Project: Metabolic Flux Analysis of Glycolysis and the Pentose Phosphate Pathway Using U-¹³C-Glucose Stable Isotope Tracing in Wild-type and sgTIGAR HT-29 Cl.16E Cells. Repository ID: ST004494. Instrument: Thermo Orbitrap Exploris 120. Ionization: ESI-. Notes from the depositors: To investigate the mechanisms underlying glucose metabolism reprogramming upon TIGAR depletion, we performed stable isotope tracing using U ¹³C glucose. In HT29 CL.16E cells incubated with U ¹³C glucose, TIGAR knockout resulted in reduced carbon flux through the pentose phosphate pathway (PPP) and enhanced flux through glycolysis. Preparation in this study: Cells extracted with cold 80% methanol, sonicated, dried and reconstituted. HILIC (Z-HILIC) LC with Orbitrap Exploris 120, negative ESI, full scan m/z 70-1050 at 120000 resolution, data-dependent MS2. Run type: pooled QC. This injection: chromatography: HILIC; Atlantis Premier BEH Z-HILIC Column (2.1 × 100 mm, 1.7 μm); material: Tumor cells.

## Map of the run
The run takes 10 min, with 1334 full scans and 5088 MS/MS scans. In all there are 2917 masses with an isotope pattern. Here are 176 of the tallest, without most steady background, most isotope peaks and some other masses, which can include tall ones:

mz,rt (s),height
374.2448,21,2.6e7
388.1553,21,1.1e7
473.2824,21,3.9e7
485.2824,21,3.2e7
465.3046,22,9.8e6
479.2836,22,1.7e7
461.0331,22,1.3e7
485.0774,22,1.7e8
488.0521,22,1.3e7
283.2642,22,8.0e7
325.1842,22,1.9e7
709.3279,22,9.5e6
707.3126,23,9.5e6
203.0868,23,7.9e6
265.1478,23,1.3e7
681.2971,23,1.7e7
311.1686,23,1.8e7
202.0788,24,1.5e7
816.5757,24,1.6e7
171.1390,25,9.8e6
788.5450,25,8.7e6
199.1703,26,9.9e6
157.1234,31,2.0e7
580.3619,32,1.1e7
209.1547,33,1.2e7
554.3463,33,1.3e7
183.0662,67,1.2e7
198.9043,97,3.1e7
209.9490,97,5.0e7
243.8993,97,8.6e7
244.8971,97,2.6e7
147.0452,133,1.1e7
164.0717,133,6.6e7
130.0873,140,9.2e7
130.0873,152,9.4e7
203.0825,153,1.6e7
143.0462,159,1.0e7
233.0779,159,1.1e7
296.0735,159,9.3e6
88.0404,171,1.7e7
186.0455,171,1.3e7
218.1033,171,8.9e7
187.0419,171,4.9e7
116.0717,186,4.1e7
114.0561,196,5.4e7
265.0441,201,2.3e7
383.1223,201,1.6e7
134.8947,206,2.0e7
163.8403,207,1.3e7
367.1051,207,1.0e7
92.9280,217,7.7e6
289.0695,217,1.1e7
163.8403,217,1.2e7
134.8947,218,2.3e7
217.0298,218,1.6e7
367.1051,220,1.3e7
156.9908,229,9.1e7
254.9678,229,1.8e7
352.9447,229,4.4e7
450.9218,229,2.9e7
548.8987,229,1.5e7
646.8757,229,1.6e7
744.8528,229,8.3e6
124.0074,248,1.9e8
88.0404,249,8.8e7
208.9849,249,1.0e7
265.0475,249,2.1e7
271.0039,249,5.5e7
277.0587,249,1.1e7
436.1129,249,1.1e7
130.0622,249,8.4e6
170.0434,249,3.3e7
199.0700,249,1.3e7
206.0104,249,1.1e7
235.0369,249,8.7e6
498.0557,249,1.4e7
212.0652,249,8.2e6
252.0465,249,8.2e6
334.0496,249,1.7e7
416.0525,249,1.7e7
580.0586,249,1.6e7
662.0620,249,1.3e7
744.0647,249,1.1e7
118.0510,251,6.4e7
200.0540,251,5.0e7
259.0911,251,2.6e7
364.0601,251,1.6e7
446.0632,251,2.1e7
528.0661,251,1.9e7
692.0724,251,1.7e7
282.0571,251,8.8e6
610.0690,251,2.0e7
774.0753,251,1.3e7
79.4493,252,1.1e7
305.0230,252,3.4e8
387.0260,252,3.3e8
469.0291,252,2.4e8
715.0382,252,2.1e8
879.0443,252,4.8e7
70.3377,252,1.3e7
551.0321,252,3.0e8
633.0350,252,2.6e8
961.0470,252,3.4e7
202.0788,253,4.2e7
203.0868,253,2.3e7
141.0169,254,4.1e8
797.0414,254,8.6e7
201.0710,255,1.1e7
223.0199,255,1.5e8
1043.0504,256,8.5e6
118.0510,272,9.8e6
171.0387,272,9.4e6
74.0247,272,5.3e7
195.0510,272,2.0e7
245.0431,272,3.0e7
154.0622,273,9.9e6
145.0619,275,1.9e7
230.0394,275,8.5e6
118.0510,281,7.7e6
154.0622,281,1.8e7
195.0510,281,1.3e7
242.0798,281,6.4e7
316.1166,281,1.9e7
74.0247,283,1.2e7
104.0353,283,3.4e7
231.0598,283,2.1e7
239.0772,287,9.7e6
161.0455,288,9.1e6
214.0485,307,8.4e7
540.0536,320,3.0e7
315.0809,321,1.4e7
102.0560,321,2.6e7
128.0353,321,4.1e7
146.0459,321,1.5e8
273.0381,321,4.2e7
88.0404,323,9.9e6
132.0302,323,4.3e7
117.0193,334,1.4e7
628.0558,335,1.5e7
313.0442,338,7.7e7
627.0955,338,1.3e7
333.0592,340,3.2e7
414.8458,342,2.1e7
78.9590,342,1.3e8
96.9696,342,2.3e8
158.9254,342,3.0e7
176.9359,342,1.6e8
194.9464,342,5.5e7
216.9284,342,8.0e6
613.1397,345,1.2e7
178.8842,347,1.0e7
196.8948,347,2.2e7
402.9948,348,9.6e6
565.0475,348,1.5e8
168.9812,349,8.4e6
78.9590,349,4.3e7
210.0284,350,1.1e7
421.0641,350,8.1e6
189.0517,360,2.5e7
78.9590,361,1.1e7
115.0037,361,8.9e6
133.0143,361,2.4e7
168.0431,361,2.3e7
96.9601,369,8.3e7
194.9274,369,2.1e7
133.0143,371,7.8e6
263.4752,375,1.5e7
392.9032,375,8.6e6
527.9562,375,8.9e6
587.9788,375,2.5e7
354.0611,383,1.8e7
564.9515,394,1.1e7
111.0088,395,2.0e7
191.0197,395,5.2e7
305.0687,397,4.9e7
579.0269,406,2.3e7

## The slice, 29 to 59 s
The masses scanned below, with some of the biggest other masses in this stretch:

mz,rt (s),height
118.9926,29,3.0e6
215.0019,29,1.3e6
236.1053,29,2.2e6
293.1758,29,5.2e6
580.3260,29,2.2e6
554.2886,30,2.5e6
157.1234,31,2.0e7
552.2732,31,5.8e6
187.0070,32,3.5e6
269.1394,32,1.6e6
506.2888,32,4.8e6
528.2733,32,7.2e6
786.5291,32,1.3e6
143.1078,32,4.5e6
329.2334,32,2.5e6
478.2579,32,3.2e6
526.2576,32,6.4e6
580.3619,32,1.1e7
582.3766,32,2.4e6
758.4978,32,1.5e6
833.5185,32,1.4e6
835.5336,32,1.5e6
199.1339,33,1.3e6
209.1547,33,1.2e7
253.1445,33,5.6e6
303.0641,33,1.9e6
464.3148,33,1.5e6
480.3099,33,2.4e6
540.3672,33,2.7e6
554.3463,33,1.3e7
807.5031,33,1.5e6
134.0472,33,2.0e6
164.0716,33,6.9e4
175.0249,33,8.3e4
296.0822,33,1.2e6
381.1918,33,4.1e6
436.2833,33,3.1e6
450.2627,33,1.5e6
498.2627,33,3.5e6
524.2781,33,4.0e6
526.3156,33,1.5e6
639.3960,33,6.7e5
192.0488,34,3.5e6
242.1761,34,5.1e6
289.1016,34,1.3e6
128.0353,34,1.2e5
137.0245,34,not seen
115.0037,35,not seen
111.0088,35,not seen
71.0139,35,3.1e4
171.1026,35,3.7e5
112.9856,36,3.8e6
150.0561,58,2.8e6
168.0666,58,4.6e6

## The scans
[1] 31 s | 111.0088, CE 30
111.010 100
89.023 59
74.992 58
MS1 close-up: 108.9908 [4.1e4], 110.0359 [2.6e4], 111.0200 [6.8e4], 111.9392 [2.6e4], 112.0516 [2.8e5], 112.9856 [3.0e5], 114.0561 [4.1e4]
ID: Best ion formula, uncertain: C5H3O3-. May be an in-source fragment.

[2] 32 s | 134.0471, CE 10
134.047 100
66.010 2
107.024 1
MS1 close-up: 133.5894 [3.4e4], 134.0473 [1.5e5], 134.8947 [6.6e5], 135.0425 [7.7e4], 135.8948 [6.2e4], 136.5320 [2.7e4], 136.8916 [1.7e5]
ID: Composition C5H4N5-; not identified further.

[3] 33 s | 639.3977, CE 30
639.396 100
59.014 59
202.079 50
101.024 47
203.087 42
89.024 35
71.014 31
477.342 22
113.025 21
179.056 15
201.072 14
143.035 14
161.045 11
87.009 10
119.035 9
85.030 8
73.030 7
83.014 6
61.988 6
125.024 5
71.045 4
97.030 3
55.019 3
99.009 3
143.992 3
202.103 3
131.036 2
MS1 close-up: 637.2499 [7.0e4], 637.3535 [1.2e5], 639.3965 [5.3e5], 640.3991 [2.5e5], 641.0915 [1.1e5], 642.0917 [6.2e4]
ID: By mass alone: 143.035 C6H7O4-, 125.024 C6H5O3-, 119.035 C4H7O4-, 113.025 C5H5O3-, 101.024 C4H5O3-, 97.030 C5H5O2-, 89.024 C3H5O3-, 87.009 C3H3O3-, 85.030 C4H5O2-, 83.014 C4H3O2-, 73.030 C3H5O2-, 71.014 C3H3O2-, 59.014 C2H3O2-. Commonly read as 113.025 (hexuronic acid or hexose fragment), 89.024 (lactate), though other structures fit.

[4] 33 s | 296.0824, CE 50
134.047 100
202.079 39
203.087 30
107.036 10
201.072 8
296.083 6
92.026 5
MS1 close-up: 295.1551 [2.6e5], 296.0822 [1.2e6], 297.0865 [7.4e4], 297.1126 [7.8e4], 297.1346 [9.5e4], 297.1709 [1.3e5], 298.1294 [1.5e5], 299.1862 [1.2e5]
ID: Likely 5'-methylthioadenosine, CSCC1OC(n2cnc3c(N)ncnc32)C(O)C1O or a close isomer (C11H15N5O3S, [M-H]-).
Assigned peaks: 92.026 C4H2N3-; 107.036 C4H3N4- (C7H11NO3S lost); 134.047 C5H4N5- (C6H10O3S lost); 296.083 precursor
Ranked candidates for C11H15N5O3S [M-H]-: 5'-methylthioadenosine, CSCC1OC(n2cnc3c(N)ncnc32)C(O)C1O: 38%; none of these: 62%

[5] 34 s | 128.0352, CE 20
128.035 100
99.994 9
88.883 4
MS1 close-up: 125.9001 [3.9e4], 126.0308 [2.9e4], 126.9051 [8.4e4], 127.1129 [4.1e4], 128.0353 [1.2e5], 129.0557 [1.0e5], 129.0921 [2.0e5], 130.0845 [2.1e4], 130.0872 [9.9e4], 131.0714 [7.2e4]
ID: Best ion formula, uncertain: C5H6NO3-. A better scan would help confirm this.

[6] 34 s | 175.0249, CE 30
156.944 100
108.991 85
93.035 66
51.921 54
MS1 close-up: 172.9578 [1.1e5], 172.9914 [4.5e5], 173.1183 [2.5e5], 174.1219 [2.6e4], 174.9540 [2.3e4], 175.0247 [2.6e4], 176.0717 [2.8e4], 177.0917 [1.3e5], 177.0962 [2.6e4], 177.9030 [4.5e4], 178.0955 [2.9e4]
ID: Best ion formula, uncertain: C6H7O6-. Some main peaks are unassigned, so the spectrum may be mixed.

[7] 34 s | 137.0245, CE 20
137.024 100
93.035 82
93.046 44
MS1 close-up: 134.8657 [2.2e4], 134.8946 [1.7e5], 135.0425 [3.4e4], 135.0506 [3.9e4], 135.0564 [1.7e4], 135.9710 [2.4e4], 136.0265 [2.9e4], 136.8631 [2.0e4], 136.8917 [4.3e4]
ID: Likely formula C7H6O3 ([M-H]-, ion C7H5O3-).
Assigned peaks: 93.035 C6H5O- (CO2 lost); 137.024 precursor

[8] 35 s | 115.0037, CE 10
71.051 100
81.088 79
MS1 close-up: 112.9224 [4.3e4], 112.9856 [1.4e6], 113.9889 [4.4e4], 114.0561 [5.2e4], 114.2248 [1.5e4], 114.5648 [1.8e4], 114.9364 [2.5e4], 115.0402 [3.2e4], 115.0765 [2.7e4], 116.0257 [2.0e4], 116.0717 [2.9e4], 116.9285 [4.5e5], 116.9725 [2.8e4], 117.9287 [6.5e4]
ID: Composition C4H3O4-; not identified further. A better scan would help confirm this.

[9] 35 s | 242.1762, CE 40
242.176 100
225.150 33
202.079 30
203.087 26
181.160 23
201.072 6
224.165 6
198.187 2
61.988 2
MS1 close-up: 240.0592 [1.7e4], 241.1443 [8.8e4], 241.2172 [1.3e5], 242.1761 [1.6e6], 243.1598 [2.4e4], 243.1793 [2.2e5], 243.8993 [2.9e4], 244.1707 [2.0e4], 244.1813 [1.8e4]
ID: Likely formula C13H25NO3 ([M-H]-, ion C13H24NO3-).

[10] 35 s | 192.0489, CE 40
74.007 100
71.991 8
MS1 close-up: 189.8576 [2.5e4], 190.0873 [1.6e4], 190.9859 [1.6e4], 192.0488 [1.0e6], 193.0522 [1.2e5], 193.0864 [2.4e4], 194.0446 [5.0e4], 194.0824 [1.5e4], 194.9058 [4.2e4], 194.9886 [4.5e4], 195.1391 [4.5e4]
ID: Likely formula C10H11NOS ([M-H]-, ion C10H10NOS-). Likely class: Benzene and substituted derivatives.
Assigned peaks: 71.991 C2H2NS- (C8H8O lost); 74.007 C2H4NS- (C8H6O lost)
Ranked candidates for C10H11NOS [M-H]-: N-ethanethioyl-2-phenylacetamide, CC(=S)NC(=O)Cc1ccccc1: 20%; O=C(Cc1ccccc1)NC=CS (in silico): 10%; none of these: 70%

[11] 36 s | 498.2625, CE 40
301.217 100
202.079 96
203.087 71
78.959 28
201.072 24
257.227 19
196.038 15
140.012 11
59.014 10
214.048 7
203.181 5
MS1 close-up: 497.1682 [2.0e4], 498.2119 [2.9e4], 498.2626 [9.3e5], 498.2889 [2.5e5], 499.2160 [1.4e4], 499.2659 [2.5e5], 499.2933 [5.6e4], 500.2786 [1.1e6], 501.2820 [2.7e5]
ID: Fragments are those of a lysophosphatidylethanolamine. Mass fits LPE 20:5, C25H42NO7P, as [M-H]-.
Assigned peaks: 59.014 C2H3O2-; 78.959 O3P-; 140.012 C2H7NO4P-; 196.038 C5H11NO5P-; 203.181 C15H23-; 214.048 C5H13NO6P-; 257.227 C19H29-; 301.217 C20H29O2- (C5H12NO5P lost)

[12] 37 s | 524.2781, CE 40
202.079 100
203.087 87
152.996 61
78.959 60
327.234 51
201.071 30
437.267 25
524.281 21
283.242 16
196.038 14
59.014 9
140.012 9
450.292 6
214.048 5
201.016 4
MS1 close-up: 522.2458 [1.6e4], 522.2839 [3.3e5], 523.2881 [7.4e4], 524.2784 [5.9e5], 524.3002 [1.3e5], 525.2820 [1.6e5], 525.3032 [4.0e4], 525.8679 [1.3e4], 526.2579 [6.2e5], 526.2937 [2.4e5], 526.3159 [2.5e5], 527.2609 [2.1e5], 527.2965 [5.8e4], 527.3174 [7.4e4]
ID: [M-H]- of LPE 22:6, C27H44NO7P (rule-based lipid annotation).
Assigned peaks: 59.014 C2H3O2-; 78.959 O3P-; 140.012 C2H7NO4P-; 152.996 C3H6O5P-; 196.038 C5H11NO5P-; 201.016 C4H10O7P-; 214.048 C5H13NO6P-; 283.242 C21H31-; 327.234 C22H31O2- (C5H12NO5P lost); 524.281 precursor

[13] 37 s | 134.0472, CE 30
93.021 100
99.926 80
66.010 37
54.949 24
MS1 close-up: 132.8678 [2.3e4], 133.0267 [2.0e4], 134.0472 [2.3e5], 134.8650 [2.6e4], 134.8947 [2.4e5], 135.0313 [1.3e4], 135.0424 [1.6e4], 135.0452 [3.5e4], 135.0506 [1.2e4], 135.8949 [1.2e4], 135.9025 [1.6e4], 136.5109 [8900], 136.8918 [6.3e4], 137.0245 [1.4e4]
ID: Elutes with scan 4, whose fragments include this mass, so it may be a piece formed before the scan. Without that clue: Composition C5H4N5-; not identified further.

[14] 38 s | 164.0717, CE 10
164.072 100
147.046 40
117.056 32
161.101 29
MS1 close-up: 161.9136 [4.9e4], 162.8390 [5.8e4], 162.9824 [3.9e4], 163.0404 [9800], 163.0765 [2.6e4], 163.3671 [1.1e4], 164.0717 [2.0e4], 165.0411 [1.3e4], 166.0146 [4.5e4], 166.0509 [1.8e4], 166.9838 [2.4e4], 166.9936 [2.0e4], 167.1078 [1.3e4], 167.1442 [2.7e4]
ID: Likely formula C9H11NO2 ([M-H]-, ion C9H10NO2-).

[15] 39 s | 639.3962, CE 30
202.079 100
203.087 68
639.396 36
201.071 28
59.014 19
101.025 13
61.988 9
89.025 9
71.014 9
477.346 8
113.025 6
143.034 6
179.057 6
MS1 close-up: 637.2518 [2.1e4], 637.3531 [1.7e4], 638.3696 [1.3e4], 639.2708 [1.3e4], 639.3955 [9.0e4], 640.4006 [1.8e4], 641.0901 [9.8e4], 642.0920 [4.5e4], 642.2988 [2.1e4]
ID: By mass alone: 101.025 C4H5O3-, 89.025 C3H5O3-, 71.014 C3H3O2-, 59.014 C2H3O2-.

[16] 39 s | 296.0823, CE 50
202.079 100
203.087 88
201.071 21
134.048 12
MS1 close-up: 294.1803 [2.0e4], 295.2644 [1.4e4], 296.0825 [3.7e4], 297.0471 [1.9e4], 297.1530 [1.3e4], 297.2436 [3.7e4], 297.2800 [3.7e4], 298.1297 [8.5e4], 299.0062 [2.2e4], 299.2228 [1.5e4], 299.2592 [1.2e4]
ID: Composition C11H14N5O3S-; not identified further. A better scan would help confirm this.

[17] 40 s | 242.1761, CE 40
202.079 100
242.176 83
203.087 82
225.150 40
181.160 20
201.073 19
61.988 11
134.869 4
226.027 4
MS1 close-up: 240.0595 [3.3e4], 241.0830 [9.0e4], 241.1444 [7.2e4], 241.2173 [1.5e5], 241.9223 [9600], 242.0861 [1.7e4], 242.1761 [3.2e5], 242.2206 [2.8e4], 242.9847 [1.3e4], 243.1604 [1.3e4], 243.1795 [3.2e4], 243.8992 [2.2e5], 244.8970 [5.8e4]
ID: Composition C13H24NO3-; not identified further. Some main peaks are unassigned, so the spectrum may be mixed.

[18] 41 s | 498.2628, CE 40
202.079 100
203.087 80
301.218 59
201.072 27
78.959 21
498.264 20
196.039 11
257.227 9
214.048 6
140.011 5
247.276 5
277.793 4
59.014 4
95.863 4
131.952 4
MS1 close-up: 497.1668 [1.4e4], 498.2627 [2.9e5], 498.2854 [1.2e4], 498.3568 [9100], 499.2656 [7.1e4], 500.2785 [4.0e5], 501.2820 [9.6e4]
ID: Level 3: LPE 20:5 | C25H42NO7P | [M-H]-. Double-bond position and branching are not determined.
Assigned peaks: 59.014 C2H3O2-; 78.959 O3P-; 140.011 C2H7NO4P-; 196.039 C5H11NO5P-; 214.048 C5H13NO6P-; 257.227 C19H29-; 301.218 C20H29O2- (C5H12NO5P lost); 498.264 precursor

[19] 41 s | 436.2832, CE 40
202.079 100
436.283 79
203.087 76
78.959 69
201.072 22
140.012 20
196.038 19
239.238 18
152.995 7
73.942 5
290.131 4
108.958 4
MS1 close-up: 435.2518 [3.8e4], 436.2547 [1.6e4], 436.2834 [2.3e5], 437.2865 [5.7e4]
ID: A weak lead: LPE O-16:1, C21H44NO6P, [M-H]-.
Assigned peaks: 78.959 O3P-; 140.012 C2H7NO4P-; 152.995 C3H6O5P-; 196.038 C5H11NO5P-; 239.238 C16H31O- (C5H12NO5P lost); 436.283 precursor

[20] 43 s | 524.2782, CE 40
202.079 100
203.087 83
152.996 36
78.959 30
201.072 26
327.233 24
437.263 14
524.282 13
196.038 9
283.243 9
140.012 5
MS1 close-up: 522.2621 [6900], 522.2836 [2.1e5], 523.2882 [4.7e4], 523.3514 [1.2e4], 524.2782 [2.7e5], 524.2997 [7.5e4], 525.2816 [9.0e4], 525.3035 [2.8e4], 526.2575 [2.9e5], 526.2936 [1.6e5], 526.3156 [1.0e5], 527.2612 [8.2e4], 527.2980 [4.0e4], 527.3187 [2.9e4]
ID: Level 3: LPE 22:6 | C27H44NO7P | [M-H]-.
Assigned peaks: 78.959 O3P-; 140.012 C2H7NO4P-; 152.996 C3H6O5P-; 196.038 C5H11NO5P-; 283.243 C21H31-; 327.233 C22H31O2- (C5H12NO5P lost); 524.282 precursor

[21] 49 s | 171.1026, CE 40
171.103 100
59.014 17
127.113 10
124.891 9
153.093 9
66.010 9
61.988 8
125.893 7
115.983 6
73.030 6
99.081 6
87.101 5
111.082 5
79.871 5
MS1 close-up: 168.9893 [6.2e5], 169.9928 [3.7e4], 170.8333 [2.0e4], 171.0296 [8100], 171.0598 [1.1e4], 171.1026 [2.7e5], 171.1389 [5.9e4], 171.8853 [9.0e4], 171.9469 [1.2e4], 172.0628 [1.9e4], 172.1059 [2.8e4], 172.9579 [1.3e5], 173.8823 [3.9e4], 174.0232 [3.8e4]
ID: Composition C9H15O3-; not identified further.
Assigned peaks: 59.014 C2H3O2- (C7H12O lost); 73.030 C3H5O2- (C6H10O lost); 99.081 C6H11O- (C3H4O2 lost); 111.082 C7H11O- (C2H4O2 lost); 127.113 C8H15O- (CO2 lost); 153.093 C9H13O2- (H2O lost); 171.103 precursor

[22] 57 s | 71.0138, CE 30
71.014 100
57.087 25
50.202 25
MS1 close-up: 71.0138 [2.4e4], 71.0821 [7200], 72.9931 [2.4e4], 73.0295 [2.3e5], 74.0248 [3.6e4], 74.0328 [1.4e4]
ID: Composition C3H3O2-; not identified further. This ion alone may not settle the call.

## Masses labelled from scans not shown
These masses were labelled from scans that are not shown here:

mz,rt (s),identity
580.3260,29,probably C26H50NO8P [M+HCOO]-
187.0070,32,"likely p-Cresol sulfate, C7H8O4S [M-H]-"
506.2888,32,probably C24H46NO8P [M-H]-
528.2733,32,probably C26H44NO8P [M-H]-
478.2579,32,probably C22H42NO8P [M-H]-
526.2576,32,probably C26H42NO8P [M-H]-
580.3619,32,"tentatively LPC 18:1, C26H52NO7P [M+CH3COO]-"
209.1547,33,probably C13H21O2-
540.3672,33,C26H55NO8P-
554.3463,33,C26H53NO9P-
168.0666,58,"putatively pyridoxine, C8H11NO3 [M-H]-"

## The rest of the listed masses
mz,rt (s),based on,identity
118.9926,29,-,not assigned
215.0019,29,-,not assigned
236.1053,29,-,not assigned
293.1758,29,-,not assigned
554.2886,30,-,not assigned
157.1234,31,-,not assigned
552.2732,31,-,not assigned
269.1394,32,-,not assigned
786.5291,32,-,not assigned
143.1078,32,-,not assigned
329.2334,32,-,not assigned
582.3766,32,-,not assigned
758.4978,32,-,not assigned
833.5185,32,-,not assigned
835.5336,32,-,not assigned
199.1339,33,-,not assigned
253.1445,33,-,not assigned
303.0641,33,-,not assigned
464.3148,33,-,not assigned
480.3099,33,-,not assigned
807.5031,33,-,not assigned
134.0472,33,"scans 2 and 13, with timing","C5H4N5-, probably an in-source fragment of the molecule that gives 296.0822 (likely 5'-methylthioadenosine or an isomer)"
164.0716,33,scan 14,probably C9H11NO2 [M-H]-
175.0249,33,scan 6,tentatively C6H7O6- (the spectrum may be mixed)
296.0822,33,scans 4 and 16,"likely 5'-methylthioadenosine or an isomer, C11H15N5O3S [M-H]-"
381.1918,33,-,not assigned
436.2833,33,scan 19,"tentatively LPE O-16:1, C21H44NO6P [M-H]-"
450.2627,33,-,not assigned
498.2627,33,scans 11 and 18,"LPE 20:5, C25H42NO7P [M-H]-"
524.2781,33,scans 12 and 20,"LPE 22:6, C27H44NO7P [M-H]-"
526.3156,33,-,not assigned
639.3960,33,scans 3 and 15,not assigned
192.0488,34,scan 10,probably C10H11NOS [M-H]-
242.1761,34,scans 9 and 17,probably C13H25NO3 [M-H]-
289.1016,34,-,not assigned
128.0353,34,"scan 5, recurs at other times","tentatively C5H6NO3- (perhaps background, or a peak's tail)"
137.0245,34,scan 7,"probably C7H6O3 [M-H]- (not in the survey scan, so doubtful)"
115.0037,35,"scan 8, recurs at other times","probably C4H3O4- (not in the survey scan, so doubtful) (perhaps background, or a peak's tail)"
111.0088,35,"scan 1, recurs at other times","tentatively C5H3O3- (not in the survey scan, so doubtful) (perhaps background, or a peak's tail)"
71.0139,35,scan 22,probably C3H3O2-
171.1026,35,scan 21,C9H15O3-
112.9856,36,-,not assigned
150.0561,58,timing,probably [M-H-H2O]- of the molecule that gives 168.0666 (putatively pyridoxine)

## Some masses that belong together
- At 33 s, 2 masses probably come from one molecule, likely 5'-methylthioadenosine or an isomer (C11H15N5O3S): 296.0822 [M-H]- and 134.0472 fragment.
- At 58 s, 2 masses probably come from one molecule, putatively pyridoxine (C8H11NO3): 168.0666 [M-H]- and 150.0561 [M-H-H2O]-.